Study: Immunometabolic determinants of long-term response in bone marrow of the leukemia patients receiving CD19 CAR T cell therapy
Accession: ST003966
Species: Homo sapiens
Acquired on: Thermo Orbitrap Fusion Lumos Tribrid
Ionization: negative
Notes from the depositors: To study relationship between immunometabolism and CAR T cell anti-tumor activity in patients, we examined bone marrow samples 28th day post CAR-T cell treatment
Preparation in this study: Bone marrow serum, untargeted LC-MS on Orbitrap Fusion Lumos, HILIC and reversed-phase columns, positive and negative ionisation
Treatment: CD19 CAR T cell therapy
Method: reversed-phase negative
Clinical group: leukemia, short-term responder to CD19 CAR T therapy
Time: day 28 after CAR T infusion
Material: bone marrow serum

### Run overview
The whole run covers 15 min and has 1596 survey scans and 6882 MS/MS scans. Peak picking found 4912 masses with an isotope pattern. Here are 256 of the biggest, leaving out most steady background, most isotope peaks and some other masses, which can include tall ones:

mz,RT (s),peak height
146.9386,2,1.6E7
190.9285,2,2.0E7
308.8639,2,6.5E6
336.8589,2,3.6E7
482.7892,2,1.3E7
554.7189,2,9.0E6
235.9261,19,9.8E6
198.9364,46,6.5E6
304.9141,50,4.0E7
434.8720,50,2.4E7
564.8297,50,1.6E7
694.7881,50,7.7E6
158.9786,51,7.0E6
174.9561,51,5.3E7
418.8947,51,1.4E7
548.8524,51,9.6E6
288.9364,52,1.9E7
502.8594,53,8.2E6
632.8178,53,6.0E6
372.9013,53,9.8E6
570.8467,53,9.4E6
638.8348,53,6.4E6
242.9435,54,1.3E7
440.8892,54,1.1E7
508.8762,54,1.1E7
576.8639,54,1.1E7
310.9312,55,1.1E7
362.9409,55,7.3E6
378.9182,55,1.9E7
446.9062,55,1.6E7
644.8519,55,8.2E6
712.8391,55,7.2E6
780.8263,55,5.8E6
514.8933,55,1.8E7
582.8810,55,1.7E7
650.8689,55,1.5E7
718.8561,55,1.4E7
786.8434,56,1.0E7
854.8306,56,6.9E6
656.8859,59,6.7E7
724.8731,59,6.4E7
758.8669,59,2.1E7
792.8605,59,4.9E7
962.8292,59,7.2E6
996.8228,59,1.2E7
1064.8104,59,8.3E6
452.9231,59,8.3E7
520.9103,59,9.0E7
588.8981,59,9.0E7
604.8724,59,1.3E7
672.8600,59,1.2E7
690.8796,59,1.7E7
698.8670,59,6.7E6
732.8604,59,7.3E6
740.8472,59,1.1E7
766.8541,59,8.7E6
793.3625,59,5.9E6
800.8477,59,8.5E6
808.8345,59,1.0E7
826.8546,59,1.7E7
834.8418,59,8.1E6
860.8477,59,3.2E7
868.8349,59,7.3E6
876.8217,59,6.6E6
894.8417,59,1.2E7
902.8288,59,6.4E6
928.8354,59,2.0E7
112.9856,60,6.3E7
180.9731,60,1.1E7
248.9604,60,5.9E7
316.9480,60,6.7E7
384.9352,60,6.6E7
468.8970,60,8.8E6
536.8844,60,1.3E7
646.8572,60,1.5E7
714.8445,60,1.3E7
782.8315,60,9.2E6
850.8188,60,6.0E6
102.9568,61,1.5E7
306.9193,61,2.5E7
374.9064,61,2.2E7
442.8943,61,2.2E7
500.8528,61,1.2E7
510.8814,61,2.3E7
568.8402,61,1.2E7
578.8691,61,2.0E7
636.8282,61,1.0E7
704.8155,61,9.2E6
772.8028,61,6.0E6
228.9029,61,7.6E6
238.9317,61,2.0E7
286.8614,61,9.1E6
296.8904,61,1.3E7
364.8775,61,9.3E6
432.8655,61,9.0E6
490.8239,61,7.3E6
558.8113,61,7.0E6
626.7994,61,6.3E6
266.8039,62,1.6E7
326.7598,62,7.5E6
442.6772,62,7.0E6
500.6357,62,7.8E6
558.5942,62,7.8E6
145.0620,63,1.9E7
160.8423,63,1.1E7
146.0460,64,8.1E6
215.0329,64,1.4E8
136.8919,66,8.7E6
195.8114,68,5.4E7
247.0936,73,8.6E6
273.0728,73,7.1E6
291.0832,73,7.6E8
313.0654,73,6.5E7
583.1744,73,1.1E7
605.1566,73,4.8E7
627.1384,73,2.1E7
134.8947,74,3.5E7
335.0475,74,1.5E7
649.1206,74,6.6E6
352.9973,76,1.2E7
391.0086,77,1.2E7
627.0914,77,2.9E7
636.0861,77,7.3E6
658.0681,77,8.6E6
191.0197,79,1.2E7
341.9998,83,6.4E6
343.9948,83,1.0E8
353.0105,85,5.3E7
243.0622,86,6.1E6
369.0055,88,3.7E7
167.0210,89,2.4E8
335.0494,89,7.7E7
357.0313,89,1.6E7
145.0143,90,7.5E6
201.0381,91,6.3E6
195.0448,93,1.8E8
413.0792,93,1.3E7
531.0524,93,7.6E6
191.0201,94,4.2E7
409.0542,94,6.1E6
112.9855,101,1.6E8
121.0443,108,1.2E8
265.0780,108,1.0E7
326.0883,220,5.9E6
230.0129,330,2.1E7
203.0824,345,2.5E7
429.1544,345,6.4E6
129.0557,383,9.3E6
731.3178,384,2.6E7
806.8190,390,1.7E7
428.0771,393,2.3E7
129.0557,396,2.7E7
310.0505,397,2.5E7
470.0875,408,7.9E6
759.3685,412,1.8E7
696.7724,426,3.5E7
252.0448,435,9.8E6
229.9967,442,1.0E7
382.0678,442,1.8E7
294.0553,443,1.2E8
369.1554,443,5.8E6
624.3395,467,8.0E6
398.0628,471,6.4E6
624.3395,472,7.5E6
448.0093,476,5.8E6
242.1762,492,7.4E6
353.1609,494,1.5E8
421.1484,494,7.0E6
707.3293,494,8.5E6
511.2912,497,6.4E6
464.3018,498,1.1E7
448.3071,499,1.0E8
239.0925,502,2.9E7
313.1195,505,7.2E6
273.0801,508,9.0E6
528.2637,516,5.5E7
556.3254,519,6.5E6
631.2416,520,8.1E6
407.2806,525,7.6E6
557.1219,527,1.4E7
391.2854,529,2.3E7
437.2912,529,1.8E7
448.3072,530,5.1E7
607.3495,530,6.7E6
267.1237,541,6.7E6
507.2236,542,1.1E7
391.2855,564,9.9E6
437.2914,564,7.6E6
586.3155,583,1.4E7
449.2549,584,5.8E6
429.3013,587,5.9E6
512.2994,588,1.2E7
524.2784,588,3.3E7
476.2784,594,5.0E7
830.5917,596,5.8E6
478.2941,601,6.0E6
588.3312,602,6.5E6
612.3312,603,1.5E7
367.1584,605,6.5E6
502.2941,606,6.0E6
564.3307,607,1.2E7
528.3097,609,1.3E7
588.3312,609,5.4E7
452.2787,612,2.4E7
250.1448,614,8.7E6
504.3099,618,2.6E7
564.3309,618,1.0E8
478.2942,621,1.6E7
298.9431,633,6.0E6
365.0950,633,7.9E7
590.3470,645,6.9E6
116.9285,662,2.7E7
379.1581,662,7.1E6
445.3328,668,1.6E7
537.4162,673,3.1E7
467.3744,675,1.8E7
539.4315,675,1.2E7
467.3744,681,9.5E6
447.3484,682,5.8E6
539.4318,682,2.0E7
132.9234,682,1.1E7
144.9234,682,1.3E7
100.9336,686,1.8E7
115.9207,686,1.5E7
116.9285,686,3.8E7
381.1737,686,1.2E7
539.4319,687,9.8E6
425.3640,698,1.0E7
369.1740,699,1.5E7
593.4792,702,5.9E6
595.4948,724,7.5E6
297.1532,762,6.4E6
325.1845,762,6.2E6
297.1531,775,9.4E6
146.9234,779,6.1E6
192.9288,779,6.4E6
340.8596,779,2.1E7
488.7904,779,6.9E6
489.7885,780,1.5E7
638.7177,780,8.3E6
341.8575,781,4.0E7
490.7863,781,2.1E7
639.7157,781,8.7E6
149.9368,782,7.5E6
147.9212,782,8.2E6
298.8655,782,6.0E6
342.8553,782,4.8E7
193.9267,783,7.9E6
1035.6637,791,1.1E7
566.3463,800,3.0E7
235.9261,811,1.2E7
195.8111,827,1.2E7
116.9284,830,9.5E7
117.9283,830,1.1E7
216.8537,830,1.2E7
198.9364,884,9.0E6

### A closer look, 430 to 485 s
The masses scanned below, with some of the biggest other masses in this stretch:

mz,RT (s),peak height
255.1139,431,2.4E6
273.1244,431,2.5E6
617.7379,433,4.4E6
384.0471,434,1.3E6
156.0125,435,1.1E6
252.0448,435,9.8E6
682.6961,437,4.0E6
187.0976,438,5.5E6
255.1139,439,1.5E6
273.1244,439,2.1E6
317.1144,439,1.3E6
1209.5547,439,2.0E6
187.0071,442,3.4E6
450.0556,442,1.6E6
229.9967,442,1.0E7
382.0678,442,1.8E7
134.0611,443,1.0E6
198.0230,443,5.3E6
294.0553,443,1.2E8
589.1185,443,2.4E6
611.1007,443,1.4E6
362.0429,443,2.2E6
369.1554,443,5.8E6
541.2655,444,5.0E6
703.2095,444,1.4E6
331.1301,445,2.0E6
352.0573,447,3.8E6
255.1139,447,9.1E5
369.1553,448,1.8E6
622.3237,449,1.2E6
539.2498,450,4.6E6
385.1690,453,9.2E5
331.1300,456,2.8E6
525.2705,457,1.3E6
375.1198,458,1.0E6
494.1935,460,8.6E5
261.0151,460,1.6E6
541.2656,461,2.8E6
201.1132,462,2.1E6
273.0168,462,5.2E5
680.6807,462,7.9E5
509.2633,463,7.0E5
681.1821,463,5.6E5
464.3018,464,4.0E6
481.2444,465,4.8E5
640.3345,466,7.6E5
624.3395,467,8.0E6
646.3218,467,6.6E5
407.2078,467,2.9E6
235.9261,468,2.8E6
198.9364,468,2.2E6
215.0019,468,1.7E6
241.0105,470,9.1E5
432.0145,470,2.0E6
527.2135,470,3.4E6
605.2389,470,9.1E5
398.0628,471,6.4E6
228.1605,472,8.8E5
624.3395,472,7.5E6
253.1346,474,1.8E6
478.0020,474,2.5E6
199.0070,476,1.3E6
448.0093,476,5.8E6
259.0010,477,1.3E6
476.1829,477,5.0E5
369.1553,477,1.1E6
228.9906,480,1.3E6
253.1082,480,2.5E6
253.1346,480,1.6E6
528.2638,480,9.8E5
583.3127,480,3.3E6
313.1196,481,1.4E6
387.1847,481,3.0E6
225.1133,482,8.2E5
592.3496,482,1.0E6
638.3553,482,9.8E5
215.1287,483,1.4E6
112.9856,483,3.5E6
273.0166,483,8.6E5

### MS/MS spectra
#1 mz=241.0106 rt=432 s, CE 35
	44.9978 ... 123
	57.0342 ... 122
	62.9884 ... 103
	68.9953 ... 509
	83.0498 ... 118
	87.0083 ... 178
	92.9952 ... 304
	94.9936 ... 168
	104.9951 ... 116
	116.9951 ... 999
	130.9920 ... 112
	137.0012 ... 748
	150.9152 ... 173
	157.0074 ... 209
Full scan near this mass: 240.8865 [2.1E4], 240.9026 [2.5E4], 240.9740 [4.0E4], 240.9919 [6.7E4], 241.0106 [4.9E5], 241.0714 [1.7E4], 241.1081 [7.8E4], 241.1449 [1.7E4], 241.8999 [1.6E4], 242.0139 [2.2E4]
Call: Ion formula C6H4F7O2-; adduct and structure open.
Peaks:
  m/z 44.9978 CHO2- (C5H3F7 lost)
  m/z 62.9884 CFO2- (C5H4F6 lost)
  m/z 68.9953 CF3- (C5H4F4O2 lost)
  m/z 92.9952 C3F3- (C3H4F4O2 lost)
  m/z 104.9951 C4F3-
  m/z 116.9951 C5F3-
  m/z 137.0012 C5HF4-
  m/z 157.0074 C5H2F5- (CH2F2O2 lost)

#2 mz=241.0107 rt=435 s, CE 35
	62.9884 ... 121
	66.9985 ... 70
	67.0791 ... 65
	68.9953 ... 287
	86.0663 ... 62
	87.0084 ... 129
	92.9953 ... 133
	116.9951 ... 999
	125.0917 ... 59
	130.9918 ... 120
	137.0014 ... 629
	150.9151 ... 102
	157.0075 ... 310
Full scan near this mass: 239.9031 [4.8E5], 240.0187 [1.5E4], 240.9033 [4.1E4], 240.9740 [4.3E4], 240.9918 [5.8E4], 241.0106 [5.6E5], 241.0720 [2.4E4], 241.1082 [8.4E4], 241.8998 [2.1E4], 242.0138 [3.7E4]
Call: Ion formula C6H4F7O2-; adduct and structure open.
Peaks:
  m/z 62.9884 CFO2- (C5H4F6 lost)
  m/z 66.9985 C4F-
  m/z 68.9953 CF3- (C5H4F4O2 lost)
  m/z 92.9953 C3F3- (C3H4F4O2 lost)
  m/z 116.9951 C5F3-
  m/z 137.0014 C5HF4-
  m/z 157.0075 C5H2F5- (CH2F2O2 lost)

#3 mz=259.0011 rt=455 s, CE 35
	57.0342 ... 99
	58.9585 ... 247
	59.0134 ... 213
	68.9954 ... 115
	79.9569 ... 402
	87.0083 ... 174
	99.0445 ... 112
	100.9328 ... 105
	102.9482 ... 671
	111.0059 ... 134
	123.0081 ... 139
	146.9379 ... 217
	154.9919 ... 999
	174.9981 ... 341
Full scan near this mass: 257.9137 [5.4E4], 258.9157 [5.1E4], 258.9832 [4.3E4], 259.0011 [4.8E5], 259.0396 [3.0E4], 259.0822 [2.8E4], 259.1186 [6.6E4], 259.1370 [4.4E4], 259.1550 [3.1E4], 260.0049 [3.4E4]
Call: Not annotated.

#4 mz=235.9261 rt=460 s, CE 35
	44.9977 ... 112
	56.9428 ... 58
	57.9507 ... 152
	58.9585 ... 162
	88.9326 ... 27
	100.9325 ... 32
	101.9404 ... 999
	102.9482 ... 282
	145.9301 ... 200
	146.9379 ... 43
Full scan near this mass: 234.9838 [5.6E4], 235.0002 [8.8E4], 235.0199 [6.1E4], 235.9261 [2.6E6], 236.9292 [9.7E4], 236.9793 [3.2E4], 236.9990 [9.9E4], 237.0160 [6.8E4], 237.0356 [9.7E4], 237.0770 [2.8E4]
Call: Likely inorganic or metal-containing ion.

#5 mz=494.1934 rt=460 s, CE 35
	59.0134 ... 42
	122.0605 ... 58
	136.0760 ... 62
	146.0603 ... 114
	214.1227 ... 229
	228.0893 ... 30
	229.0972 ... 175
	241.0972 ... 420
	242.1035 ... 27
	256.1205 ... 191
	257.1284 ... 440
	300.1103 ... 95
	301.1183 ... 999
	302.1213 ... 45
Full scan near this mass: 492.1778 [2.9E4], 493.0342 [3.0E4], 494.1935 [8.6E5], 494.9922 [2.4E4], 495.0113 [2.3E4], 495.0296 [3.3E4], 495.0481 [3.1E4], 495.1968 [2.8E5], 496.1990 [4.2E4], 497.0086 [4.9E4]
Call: Ion formula probably C26H28N3O7-.
Peaks:
  m/z 59.0134 C2H3O2-
  m/z 122.0605 C7H8NO-
  m/z 136.0760 C8H10NO-
  m/z 146.0603 C9H8NO-
  m/z 214.1227 C14H16NO-
  m/z 229.0972 C13H13N2O2-
  m/z 241.0972 C14H13N2O2-
  m/z 256.1205 C15H16N2O2-•
  m/z 257.1284 C15H17N2O2-
  m/z 301.1183 C16H17N2O4- (C10H11NO3 lost)

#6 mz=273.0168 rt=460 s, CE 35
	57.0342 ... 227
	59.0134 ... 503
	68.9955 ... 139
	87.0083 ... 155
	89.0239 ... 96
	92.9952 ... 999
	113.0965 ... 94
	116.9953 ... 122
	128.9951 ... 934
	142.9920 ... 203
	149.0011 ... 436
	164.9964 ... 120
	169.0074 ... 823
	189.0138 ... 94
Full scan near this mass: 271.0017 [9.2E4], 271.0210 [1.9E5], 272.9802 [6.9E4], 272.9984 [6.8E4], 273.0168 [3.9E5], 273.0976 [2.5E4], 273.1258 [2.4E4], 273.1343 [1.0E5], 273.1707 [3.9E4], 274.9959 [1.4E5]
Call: No annotation.

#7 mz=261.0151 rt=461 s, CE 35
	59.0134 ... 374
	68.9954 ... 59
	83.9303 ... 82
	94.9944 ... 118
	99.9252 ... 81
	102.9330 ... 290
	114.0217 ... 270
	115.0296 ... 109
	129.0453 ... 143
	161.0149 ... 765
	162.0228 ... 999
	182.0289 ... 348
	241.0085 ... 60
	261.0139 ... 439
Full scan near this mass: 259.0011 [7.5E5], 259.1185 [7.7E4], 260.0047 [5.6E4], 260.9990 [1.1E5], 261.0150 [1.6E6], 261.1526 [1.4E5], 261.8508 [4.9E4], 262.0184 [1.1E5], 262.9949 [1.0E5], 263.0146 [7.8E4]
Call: Tentatively 6-(difluoromethoxy)-2-methylsulfonyl-1H-benzimidazole, CS(=O)(=O)c1nc2ccc(OC(F)F)cc2[nH]1 or a related isomer (C9H8F2N2O3S, [M-H]-).
Candidates for C9H8F2N2O3S [M-H]-, with the chance of each:
  0.36 6-(difluoromethoxy)-2-methylsulfonyl-1H-benzimidazole, CS(=O)(=O)c1nc2ccc(OC(F)F)cc2[nH]1
  0.64 none of these
Peaks:
  m/z 59.0134 C2H3O2-
  m/z 94.9944 C2HF2O2- (C7H6N2OS lost)
  m/z 129.0453 C8H5N2- (CH2F2O3S lost)
  m/z 182.0289 C8H4F2N2O-•
  m/z 241.0085 C9H6FN2O3S- (HF lost)
  m/z 261.0139 C9H7F2N2O3S- precursor

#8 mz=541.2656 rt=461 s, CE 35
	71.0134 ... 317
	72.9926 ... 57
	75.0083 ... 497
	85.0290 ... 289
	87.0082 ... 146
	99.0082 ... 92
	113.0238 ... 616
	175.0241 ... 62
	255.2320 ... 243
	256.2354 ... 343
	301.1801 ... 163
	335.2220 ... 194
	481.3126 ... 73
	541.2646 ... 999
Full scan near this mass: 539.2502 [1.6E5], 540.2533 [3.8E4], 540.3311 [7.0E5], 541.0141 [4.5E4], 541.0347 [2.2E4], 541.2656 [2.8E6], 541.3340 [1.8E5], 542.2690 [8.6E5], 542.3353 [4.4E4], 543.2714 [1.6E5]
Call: Ion formula probably C27H41O11-.
Candidates for C27H42O11 [M-H]-, with the chance of each:
  0.34 CC12CCC(O)CC1CCC1C2C(O)CC2(C)C1CCC2(O)C(=O)COC1OC(C(=O)O)C(O)C(O)C1O
  0.20 Cortolone-3-glucuronide, CC12CC(OC3OC(C(=O)O)C(O)C(O)C3O)CCC1CCC1C2C(=O)CC2(C)C1CCC2(O)C(O)CO
  0.05 CC12CCC(OC3OC(C(=O)O)C(O)C(O)C3O)CC1CCC1C2C(O)CC2(C)C1CCC2(O)C(=O)CO
  0.41 none of these
Peaks:
  m/z 71.0134 C3H3O2-
  m/z 72.9926 C2HO3-
  m/z 75.0083 C2H3O3-
  m/z 85.0290 C4H5O2-
  m/z 87.0082 C3H3O3-
  m/z 99.0082 C4H3O3-
  m/z 113.0238 C5H5O3-
  m/z 175.0241 C6H7O6-
  m/z 255.2320 C16H31O2-
  m/z 301.1801 C19H25O3-
  m/z 335.2220 C20H31O4-
  m/z 541.2646 C27H41O11- precursor

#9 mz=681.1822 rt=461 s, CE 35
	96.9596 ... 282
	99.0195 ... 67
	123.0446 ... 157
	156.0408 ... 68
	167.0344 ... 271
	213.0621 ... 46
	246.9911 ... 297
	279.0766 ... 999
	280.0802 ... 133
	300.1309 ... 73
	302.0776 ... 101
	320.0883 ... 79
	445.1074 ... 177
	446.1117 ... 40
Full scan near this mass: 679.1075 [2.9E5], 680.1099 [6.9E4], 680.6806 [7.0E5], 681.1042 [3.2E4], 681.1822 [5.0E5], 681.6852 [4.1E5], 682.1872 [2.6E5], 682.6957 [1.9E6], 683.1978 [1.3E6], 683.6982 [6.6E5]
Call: Unassigned. The spectrum may be mixed.

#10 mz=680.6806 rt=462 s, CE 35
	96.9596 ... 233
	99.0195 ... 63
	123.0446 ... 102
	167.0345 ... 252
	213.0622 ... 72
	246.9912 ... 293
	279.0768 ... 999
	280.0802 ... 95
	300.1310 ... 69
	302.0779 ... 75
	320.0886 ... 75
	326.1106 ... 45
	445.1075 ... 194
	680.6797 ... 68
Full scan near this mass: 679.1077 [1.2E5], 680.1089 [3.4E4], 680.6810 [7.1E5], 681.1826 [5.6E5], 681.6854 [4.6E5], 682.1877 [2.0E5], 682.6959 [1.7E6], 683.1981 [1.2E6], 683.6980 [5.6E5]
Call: Unassigned.

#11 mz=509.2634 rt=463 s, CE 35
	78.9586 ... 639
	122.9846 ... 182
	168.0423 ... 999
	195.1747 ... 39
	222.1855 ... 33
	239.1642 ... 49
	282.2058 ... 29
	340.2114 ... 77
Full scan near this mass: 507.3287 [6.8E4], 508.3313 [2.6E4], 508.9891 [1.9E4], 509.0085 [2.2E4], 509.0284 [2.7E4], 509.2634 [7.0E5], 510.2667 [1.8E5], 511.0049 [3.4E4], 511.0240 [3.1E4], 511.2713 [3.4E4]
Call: Candidate ion formulas, none certain: C22H42N2O9P- 0.31.

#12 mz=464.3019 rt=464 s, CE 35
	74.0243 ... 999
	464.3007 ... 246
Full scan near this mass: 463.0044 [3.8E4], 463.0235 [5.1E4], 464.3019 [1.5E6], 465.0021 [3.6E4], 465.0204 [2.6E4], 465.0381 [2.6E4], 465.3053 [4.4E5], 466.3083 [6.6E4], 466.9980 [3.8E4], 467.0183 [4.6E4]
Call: C26H42NO6-; most likely C26H43NO6 as [M-H]-. No structure assigned. This scan alone may not settle the call.
Candidates for C26H43NO6 [M-H]-, with the chance of each:
  0.08 glycohyocholic acid, CC(CCC(=O)NCC(=O)O)C1CCC2C3C(O)C(O)C4CC(O)CCC4(C)C3CCC12C
  0.05 glycocholic acid, CC(CCC(=O)NCC(=O)O)C1CCC2C3C(O)CC4CC(O)CCC4(C)C3CC(O)C12C
  0.05 CC(CCC(=O)NCC(=O)O)C1CCC2C3CC(O)C4CC(O)CCC4(C)C3CC(O)C12C
  0.05 CC(CCC(=O)NCC(=O)O)C1CCC2C3(O)CCC4CC(O)CCC4(C)C3CC(O)C12C
  0.77 none of these
Peaks:
  m/z 74.0243 C2H4NO2-
  m/z 464.3007 C26H42NO6- precursor

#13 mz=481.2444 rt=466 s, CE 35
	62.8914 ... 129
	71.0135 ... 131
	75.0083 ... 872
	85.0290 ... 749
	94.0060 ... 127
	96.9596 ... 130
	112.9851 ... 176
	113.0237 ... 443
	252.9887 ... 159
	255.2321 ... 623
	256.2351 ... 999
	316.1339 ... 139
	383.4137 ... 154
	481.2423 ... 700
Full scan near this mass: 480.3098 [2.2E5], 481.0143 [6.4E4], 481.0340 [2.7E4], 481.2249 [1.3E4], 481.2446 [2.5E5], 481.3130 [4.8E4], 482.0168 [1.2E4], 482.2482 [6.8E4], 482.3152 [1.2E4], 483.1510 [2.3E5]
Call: Ion formula probably C25H37O9-.
Peaks:
  m/z 71.0135 C3H3O2-
  m/z 75.0083 C2H3O3-
  m/z 85.0290 C4H5O2-
  m/z 113.0237 C5H5O3-
  m/z 255.2321 C16H31O2-
  m/z 481.2423 C25H37O9- precursor

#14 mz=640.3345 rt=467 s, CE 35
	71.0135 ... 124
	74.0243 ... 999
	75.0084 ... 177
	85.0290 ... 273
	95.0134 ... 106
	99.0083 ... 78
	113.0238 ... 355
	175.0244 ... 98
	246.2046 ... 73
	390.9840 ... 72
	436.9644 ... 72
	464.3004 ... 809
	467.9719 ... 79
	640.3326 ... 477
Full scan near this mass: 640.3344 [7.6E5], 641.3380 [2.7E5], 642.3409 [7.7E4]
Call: Tentatively CC(CCC(=O)NCC(=O)O)C1CCC2C3C(O)CC4CC(OC5OC(C(=O)O)C(O)C(O)C5O)CCC4(C)C3CC(O)C12C or a related isomer (C32H51NO12, [M-H]-).
Candidates for C32H51NO12 [M-H]-, with the chance of each:
  0.13 CC(CCC(=O)NCC(=O)O)C1CCC2C3C(O)CC4CC(OC5OC(C(=O)O)C(O)C(O)C5O)CCC4(C)C3CC(O)C12C
  0.06 CC(CCC(=O)NCC(=O)O)C1CCC2C3C(OC4OC(C(=O)O)C(O)C(O)C4O)C(O)C4CC(O)CCC4(C)C3CCC12C (in silico)
  0.04 CC(CCC(=O)NCC(=O)O)C1CCC2C3CCC4CC(OC5OC(C(=O)O)C(O)C(O)C5O)CC(O)C4(C)C3CC(O)C12C
  0.03 CC(CCC(=O)NCC(=O)O)C1CCC2C3C(O)C(OC4OC(C(=O)O)C(O)C(O)C4O)C4CC(O)CCC4(C)C3CCC12C (in silico)
  0.74 none of these
Peaks:
  m/z 71.0135 C3H3O2-
  m/z 74.0243 C2H4NO2-
  m/z 75.0084 C2H3O3-
  m/z 85.0290 C4H5O2-
  m/z 95.0134 C5H3O2-
  m/z 99.0083 C4H3O3-
  m/z 113.0238 C5H5O3-
  m/z 175.0244 C6H7O6-
  m/z 464.3004 C26H42NO6- (C6H8O6 lost)
  m/z 640.3326 C32H50NO12- precursor

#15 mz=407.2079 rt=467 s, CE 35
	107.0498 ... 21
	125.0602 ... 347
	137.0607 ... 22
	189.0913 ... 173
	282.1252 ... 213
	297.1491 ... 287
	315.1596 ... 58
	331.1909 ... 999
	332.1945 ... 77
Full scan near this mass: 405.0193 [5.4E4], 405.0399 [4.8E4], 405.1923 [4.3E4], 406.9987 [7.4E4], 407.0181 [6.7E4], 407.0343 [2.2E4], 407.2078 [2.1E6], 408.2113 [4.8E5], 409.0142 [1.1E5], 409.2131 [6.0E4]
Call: [M+HCOO]- of Hydrocortisone (C21H30O5); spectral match. CC12CCC(=O)C=C1CCC1C2C(O)CC2(C)C1CCC2(O)C(=O)CO.
Peaks:
  m/z 107.0498 C7H7O-
  m/z 125.0602 C7H9O2-
  m/z 137.0607 C8H9O2-
  m/z 189.0913 C12H13O2-

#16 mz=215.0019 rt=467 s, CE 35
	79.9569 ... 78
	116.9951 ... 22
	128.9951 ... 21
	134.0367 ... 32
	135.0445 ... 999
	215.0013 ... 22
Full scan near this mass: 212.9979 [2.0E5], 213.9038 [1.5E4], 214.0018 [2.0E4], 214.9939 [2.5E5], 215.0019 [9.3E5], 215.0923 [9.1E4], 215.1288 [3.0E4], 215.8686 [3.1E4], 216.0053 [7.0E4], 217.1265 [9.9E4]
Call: C8H7O5S-; most likely C8H8O5S as [M-H]-. No structure assigned.
Candidates for C8H8O5S [M-H]-, with the chance of each:
  0.13 (5-ethenyl-2-hydroxyphenyl)oxidanesulfonic acid, C=Cc1ccc(O)c(OS(=O)(=O)O)c1
  0.04 (4-ethenyl-2-hydroxyphenyl) hydrogen sulfate, C=Cc1ccc(OS(=O)(=O)O)c(O)c1 (in silico)
  0.83 none of these
Peaks:
  m/z 135.0445 C8H7O2- (SO3 lost)
  m/z 215.0013 C8H7O5S- precursor

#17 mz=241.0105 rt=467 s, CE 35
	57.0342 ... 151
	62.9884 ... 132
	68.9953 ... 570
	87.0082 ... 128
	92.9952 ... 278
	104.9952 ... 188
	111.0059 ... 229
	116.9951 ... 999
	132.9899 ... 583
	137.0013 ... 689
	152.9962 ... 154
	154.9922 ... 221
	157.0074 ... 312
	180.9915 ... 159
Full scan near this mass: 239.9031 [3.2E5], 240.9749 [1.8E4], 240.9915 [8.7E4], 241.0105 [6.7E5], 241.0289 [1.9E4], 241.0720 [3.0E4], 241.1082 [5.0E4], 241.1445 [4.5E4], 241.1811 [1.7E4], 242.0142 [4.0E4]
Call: Ion formula C6H4F7O2-; adduct and structure open.
Peaks:
  m/z 62.9884 CFO2- (C5H4F6 lost)
  m/z 68.9953 CF3- (C5H4F4O2 lost)
  m/z 92.9952 C3F3- (C3H4F4O2 lost)
  m/z 104.9952 C4F3-
  m/z 111.0059 C3H2F3O- (C3H2F4O lost)
  m/z 116.9951 C5F3-
  m/z 137.0013 C5HF4-
  m/z 152.9962 C5HF4O-
  m/z 157.0074 C5H2F5- (CH2F2O2 lost)

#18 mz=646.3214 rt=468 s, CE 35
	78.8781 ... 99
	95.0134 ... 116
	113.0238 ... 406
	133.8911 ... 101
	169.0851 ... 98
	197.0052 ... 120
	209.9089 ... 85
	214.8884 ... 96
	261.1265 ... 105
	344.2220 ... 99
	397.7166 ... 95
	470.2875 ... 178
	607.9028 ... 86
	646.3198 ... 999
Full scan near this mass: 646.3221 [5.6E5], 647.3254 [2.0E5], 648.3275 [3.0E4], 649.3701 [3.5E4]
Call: C32H49NNaO11-; most likely C32H51NO11 as [M+Na-2H]-. No structure assigned. Class: Steroids and steroid derivatives. Another ion of the same compound would help confirm this.
Peaks:
  m/z 95.0134 C5H3O2-
  m/z 113.0238 C5H5O3-
  m/z 197.0052 C6H6NaO6-
  m/z 261.1265 C19H17O-
  m/z 344.2220 C21H30NO3-
  m/z 470.2875 C26H41NNaO5- (C6H8O6 lost)
  m/z 646.3198 C32H49NNaO11- precursor

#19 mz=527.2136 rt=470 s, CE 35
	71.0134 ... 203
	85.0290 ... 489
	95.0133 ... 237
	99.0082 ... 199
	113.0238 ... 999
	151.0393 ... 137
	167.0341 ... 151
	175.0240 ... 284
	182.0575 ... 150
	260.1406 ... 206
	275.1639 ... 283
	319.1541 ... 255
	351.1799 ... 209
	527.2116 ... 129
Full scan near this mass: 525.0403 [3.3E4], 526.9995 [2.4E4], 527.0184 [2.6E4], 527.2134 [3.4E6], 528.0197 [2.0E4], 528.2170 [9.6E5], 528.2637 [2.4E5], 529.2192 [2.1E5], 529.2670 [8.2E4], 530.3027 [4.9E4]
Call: C25H35O12-; most likely C25H36O12 as [M-H]-. No structure assigned.
Peaks:
  m/z 71.0134 C3H3O2-
  m/z 85.0290 C4H5O2-
  m/z 95.0133 C5H3O2-
  m/z 99.0082 C4H3O3-
  m/z 113.0238 C5H5O3-
  m/z 151.0393 C8H7O3-
  m/z 167.0341 C8H7O4-
  m/z 175.0240 C6H7O6-
  m/z 182.0575 C9H10O4-•
  m/z 260.1406 C16H20O3-•
  m/z 275.1639 C17H23O3-
  m/z 319.1541 C18H23O5-
  m/z 351.1799 C19H27O6- (C6H8O6 lost)
  m/z 527.2116 C25H35O12- precursor

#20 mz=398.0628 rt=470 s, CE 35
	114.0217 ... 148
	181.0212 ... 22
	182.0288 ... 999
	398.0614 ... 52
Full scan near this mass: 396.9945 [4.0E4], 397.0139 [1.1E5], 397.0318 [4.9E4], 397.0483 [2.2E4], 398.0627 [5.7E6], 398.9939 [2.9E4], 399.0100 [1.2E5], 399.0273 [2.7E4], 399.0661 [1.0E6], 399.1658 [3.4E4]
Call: C16H14F2N3O5S-; most likely C16H15F2N3O5S as [M-H]-. No structure assigned. Class: Benzimidazoles.
Candidates for C16H15F2N3O5S [M-H]-, with the chance of each:
  0.53 COc1ccnc(CS(=O)(=O)c2nc3ccc(OC(F)F)cc3[nH]2)c1OC
  0.47 none of these
Peaks:
  m/z 182.0288 C5H9FNO3S-
  m/z 398.0614 C16H14F2N3O5S- precursor

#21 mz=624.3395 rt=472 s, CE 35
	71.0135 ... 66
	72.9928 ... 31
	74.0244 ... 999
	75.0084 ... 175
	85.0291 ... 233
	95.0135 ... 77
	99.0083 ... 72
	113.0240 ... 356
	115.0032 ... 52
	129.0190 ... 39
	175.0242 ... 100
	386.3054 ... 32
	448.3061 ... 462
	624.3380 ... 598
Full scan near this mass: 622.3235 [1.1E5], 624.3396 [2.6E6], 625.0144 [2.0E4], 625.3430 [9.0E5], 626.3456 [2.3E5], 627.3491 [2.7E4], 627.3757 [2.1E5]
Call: C32H50NO11-; most likely C32H51NO11 as [M-H]-. No structure assigned.
Candidates for C32H51NO11 [M-H]-, with the chance of each:
  0.18 Glycochenodeoxycholic acid 3-glucuronide, CC(CCC(=O)NCC(=O)O)C1CCC2C3C(O)CC4CC(OC5OC(C(=O)O)C(O)C(O)C5O)CCC4(C)C3CCC12C
  0.04 CC(CCC(=O)NCC(=O)O)C1CCC2C3CCC4CC(OC5OC(C(=O)O)C(O)C(O)C5O)CCC4(C)C3CC(O)C12C (in silico)
  0.78 none of these
Peaks:
  m/z 71.0135 C3H3O2-
  m/z 74.0244 C2H4NO2-
  m/z 75.0084 C2H3O3-
  m/z 85.0291 C4H5O2-
  m/z 95.0135 C5H3O2-
  m/z 99.0083 C4H3O3-
  m/z 113.0240 C5H5O3-
  m/z 115.0032 C4H3O4-
  m/z 175.0242 C6H7O6-
  m/z 624.3380 C32H50NO11- precursor

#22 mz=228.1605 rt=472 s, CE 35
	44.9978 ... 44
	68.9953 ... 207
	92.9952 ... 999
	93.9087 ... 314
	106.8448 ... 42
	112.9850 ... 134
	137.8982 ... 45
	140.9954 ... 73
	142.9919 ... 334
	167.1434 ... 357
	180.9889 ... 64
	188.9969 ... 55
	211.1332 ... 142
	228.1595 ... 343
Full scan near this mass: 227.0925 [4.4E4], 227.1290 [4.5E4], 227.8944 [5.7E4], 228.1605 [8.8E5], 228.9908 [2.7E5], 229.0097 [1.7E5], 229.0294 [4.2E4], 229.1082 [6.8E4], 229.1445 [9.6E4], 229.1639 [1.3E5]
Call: C12H22NO3-; most likely C12H23NO3 as [M-H]-. No structure assigned. Some main peaks are unassigned, so the spectrum may be mixed.

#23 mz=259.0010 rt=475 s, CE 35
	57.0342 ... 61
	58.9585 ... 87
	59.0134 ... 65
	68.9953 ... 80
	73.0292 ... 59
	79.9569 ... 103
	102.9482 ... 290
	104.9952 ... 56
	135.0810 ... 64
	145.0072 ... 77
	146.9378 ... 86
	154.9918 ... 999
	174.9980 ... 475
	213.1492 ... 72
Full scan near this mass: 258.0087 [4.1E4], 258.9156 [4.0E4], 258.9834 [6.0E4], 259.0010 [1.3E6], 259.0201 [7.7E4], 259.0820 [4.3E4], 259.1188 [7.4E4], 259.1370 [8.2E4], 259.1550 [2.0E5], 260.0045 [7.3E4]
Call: Unassigned.

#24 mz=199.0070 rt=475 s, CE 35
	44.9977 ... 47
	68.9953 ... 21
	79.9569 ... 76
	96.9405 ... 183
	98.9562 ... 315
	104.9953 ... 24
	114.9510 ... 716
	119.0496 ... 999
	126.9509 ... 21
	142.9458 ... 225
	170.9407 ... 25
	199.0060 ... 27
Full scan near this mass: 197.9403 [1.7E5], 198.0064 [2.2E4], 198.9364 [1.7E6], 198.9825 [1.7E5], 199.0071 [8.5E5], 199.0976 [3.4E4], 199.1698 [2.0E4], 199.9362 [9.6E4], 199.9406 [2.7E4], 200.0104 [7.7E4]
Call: C8H7O4S-; most likely C8H8O4S as [M-H]-. No structure assigned. Some main peaks are unassigned, so the spectrum may be mixed. The spectrum may be mixed.

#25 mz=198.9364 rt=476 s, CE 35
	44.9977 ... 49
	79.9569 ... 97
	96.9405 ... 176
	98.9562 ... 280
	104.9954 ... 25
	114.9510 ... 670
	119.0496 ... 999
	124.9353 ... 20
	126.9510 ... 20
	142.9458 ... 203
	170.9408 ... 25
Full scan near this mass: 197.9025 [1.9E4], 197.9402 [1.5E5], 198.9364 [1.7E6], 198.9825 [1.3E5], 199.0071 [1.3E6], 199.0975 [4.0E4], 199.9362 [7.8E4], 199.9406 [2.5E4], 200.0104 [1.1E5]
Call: Likely inorganic or metal-containing ion.

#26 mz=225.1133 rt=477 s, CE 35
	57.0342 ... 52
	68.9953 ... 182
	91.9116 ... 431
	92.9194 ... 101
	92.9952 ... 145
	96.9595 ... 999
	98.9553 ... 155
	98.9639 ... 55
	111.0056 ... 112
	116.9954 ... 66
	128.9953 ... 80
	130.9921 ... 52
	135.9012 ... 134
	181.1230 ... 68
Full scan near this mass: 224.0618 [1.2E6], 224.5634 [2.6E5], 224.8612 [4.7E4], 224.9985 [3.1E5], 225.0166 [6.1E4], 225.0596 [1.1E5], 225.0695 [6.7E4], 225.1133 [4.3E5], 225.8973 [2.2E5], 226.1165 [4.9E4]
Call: C12H17O4-; most likely C12H18O4 as [M-H]-. No structure assigned. Some main peaks are unassigned, so the spectrum may be mixed. The spectrum may be mixed.

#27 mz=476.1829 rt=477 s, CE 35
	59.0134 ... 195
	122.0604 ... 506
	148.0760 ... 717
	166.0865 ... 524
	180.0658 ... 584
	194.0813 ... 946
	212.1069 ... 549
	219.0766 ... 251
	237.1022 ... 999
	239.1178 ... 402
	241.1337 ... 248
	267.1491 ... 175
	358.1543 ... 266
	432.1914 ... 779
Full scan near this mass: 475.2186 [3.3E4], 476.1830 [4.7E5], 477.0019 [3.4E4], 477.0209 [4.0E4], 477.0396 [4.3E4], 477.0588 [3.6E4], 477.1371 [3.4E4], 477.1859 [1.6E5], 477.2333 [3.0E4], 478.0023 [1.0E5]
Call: Ion formula probably C26H26N3O6-. Another ion of the same compound would help confirm this.
Peaks:
  m/z 59.0134 C2H3O2-
  m/z 122.0604 C7H8NO-
  m/z 148.0760 C9H10NO-
  m/z 166.0865 C9H12NO2-
  m/z 180.0658 C9H10NO3-
  m/z 194.0813 C10H12NO3-
  m/z 212.1069 C14H14NO-
  m/z 219.0766 C11H11N2O3-
  m/z 237.1022 C15H13N2O-
  m/z 239.1178 C15H15N2O-
  m/z 241.1337 C15H17N2O-
  m/z 267.1491 C17H19N2O-
  m/z 358.1543 C22H20N3O2- (C4H6O4 lost)
  m/z 432.1914 C25H26N3O4- (CO2 lost)

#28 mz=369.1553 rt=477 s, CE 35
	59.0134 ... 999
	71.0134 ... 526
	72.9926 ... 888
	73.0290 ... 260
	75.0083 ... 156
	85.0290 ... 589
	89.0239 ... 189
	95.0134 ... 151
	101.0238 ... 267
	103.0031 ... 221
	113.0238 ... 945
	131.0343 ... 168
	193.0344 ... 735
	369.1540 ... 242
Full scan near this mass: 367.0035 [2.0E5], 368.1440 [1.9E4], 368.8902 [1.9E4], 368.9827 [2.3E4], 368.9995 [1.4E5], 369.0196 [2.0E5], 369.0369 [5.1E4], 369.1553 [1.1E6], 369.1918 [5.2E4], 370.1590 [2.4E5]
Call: C18H25O8-; most likely C18H26O8 as [M-H]-. No structure assigned.
Peaks:
  m/z 59.0134 C2H3O2-
  m/z 71.0134 C3H3O2-
  m/z 72.9926 C2HO3-
  m/z 73.0290 C3H5O2-
  m/z 75.0083 C2H3O3-
  m/z 85.0290 C4H5O2-
  m/z 89.0239 C3H5O3-
  m/z 95.0134 C5H3O2-
  m/z 101.0238 C4H5O3-
  m/z 103.0031 C3H3O4-
  m/z 113.0238 C5H5O3-
  m/z 131.0343 C5H7O4-
  m/z 193.0344 C6H9O7- (C12H16O lost)
  m/z 369.1540 C18H25O8- precursor

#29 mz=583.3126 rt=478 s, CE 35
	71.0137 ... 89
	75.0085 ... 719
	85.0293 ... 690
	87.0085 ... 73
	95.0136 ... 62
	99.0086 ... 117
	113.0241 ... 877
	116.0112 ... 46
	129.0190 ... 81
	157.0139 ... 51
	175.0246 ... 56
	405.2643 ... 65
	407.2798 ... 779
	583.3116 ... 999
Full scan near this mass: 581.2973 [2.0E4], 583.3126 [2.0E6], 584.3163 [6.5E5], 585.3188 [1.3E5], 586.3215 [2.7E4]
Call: Tentatively CC(CCC(=O)O)C1CCC2C3C(OC4OC(C(=O)O)C(O)C(O)C4O)C(O)C4CC(O)CCC4(C)C3CCC12C or a related isomer (C30H48O11, [M-H]-).
Candidates for C30H48O11 [M-H]-, with the chance of each:
  0.14 CC(CCC(=O)O)C1CCC2C3C(OC4OC(C(=O)O)C(O)C(O)C4O)C(O)C4CC(O)CCC4(C)C3CCC12C
  0.05 Cholic acid glucuronide, CC(CCC(=O)O)C1CCC2C3C(O)CC4CC(OC5OC(C(=O)O)C(O)C(O)C5O)CCC4(C)C3CC(O)C12C
  0.04 hyocholate 6-O-(beta-glucuronate), CC(CCC(=O)O)C1CCC2C3C(O)C(OC4OC(C(=O)O)C(O)C(O)C4O)C4CC(O)CCC4(C)C3CCC12C
  0.04 hyocholoyl-24-O-(beta-glucuronate), CC(CCC(=O)OC1OC(C(=O)O)C(O)C(O)C1O)C1CCC2C3C(O)C(O)C4CC(O)CCC4(C)C3CCC12C
  0.73 none of these
Peaks:
  m/z 71.0137 C3H3O2-
  m/z 75.0085 C2H3O3-
  m/z 85.0293 C4H5O2-
  m/z 87.0085 C3H3O3-
  m/z 95.0136 C5H3O2-
  m/z 99.0086 C4H3O3-
  m/z 113.0241 C5H5O3-
  m/z 129.0190 C5H5O4-
  m/z 157.0139 C6H5O5-
  m/z 175.0246 C6H7O6-
  m/z 583.3116 C30H47O11- precursor

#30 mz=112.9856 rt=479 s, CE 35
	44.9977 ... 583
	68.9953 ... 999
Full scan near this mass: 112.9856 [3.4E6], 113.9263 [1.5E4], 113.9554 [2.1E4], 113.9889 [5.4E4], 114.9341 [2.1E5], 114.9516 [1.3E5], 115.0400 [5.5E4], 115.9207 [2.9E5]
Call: [M-H]- of C2HF3O2, probably Trifluoroacetic acid, O=C(O)C(F)(F)F. Class: Carboxylic acids and derivatives.
Candidates for C2HF3O2 [M-H]-, with the chance of each:
  0.81 Trifluoroacetic acid, O=C(O)C(F)(F)F
  0.19 none of these
Peaks:
  m/z 68.9953 CF3- (CO2 lost)

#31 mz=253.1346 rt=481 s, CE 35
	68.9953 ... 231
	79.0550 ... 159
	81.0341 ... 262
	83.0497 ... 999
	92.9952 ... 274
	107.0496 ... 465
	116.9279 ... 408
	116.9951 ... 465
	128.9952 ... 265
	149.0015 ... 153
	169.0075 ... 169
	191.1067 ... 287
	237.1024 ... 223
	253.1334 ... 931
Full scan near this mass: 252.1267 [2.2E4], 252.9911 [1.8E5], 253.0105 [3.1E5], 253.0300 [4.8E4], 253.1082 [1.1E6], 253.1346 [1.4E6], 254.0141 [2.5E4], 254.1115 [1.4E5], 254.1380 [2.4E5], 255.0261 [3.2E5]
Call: Ion formula C16H17N2O-; adduct and structure open. This scan alone may not settle the call. The spectrum may be mixed.

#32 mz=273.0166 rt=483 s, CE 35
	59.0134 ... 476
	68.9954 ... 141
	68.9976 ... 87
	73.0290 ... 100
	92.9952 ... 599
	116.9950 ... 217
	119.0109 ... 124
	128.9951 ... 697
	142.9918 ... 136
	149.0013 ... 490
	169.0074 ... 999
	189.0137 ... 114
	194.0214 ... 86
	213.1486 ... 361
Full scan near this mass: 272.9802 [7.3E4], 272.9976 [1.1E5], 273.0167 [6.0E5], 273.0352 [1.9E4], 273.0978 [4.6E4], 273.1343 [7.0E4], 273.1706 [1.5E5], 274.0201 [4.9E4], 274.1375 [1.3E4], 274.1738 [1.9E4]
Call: Not annotated.

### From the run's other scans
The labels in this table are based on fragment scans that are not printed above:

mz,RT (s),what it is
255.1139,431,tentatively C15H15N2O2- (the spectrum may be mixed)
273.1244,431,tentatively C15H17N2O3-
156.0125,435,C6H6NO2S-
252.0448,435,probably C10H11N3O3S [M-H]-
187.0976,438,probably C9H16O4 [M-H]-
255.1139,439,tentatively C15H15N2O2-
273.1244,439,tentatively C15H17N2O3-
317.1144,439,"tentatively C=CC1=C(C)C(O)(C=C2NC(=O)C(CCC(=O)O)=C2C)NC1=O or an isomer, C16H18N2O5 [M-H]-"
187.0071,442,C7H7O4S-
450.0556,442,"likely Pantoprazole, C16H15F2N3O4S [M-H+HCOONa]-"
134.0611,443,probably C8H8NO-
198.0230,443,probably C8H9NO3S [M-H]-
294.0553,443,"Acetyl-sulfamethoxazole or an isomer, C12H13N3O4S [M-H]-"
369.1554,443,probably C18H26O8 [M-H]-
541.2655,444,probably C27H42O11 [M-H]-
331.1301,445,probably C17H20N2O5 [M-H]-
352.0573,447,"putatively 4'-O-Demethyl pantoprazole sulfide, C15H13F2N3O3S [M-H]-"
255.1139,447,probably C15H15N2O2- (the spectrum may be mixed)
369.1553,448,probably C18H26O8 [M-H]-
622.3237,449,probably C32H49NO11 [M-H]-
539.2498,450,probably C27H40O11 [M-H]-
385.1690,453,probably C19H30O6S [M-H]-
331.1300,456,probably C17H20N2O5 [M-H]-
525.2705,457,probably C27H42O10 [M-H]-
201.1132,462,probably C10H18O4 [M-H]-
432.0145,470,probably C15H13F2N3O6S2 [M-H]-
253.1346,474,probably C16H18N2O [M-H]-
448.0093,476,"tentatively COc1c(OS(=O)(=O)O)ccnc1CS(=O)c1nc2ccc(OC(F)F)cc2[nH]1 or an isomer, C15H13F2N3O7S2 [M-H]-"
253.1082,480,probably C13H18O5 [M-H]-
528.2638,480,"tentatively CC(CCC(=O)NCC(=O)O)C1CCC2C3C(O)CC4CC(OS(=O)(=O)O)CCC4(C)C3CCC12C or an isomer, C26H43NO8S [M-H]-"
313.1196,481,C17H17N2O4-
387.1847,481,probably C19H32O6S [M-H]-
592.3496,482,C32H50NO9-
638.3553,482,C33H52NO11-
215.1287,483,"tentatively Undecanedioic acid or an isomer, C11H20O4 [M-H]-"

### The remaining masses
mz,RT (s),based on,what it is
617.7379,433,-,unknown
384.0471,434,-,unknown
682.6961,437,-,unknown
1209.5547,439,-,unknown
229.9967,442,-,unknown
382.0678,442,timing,probably [M-H]- of the molecule that gives 450.0556 (likely Pantoprazole)
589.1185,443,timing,probably [2M-H]- of the molecule that gives 294.0553 (Acetyl-sulfamethoxazole or an isomer)
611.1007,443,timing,probably [2M+Na-2H]- of the molecule that gives 294.0553 (Acetyl-sulfamethoxazole or an isomer)
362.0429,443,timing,probably [M-H+HCOONa]- of the molecule that gives 294.0553 (Acetyl-sulfamethoxazole or an isomer)
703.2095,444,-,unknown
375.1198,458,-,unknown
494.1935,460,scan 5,tentatively C26H28N3O7-
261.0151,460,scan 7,"tentatively 6-(difluoromethoxy)-2-methylsulfonyl-1H-benzimidazole or an isomer, C9H8F2N2O3S [M-H]-"
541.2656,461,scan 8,tentatively C27H41O11-
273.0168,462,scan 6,unknown
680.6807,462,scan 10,unknown
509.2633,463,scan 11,unknown
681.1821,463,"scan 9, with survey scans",probably an isotope peak of 680.6807
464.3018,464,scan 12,probably C26H43NO6 [M-H]-
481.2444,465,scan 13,tentatively C25H37O9-
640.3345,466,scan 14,"tentatively CC(CCC(=O)NCC(=O)O)C1CCC2C3C(O)CC4CC(OC5OC(C(=O)O)C(O)C(O)C5O)CCC4(C)C3CC(O)C12C or an isomer, C32H51NO12 [M-H]-"
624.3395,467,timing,probably [M-H]- of the molecule that gives 646.3218 (C32H51NO11)
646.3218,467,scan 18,probably C32H51NO11 [M+Na-2H]-
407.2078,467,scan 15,"putatively Hydrocortisone, C21H30O5 [M+HCOO]-"
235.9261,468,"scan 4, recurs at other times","probably an inorganic or metal-containing ion (perhaps background, or a peak's tail)"
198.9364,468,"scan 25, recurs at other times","probably an inorganic or metal-containing ion (perhaps background, or a peak's tail)"
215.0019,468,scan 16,probably C8H8O5S [M-H]-
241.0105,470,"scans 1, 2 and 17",C6H4F7O2-
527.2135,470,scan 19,probably C25H36O12 [M-H]-
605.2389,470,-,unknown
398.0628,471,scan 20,probably C16H15F2N3O5S [M-H]-
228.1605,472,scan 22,probably C12H23NO3 [M-H]- (the spectrum may be mixed)
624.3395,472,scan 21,probably C32H51NO11 [M-H]-
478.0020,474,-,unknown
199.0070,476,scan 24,probably C8H8O4S [M-H]- (the spectrum may be mixed)
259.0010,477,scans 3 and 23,unknown
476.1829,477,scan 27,tentatively C26H26N3O6-
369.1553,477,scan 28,probably C18H26O8 [M-H]-
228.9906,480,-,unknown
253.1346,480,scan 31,probably C16H17N2O- (the spectrum may be mixed)
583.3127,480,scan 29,"tentatively CC(CCC(=O)O)C1CCC2C3C(OC4OC(C(=O)O)C(O)C(O)C4O)C(O)C4CC(O)CCC4(C)C3CCC12C or an isomer, C30H48O11 [M-H]-"
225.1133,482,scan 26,probably C12H18O4 [M-H]- (the spectrum may be mixed)
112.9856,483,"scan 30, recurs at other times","likely Trifluoroacetic acid, C2HF3O2 [M-H]-, usually a lab contaminant (perhaps background, or a peak's tail)"
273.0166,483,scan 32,unknown

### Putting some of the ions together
- At 442 s, 2 masses probably come from one molecule, likely Pantoprazole (C16H15F2N3O4S): 450.0556 [M-H+HCOONa]- and 382.0678 [M-H]-.
- At 443 s, 4 masses probably come from one molecule, Acetyl-sulfamethoxazole or an isomer (C12H13N3O4S): 294.0553 [M-H]-, 362.0429 [M-H+HCOONa]-, 589.1185 [2M-H]- and 611.1007 [2M+Na-2H]-.
- At 467 s, 2 masses probably come from one molecule, C32H51NO11: 646.3218 [M+Na-2H]- and 624.3395 [M-H]-.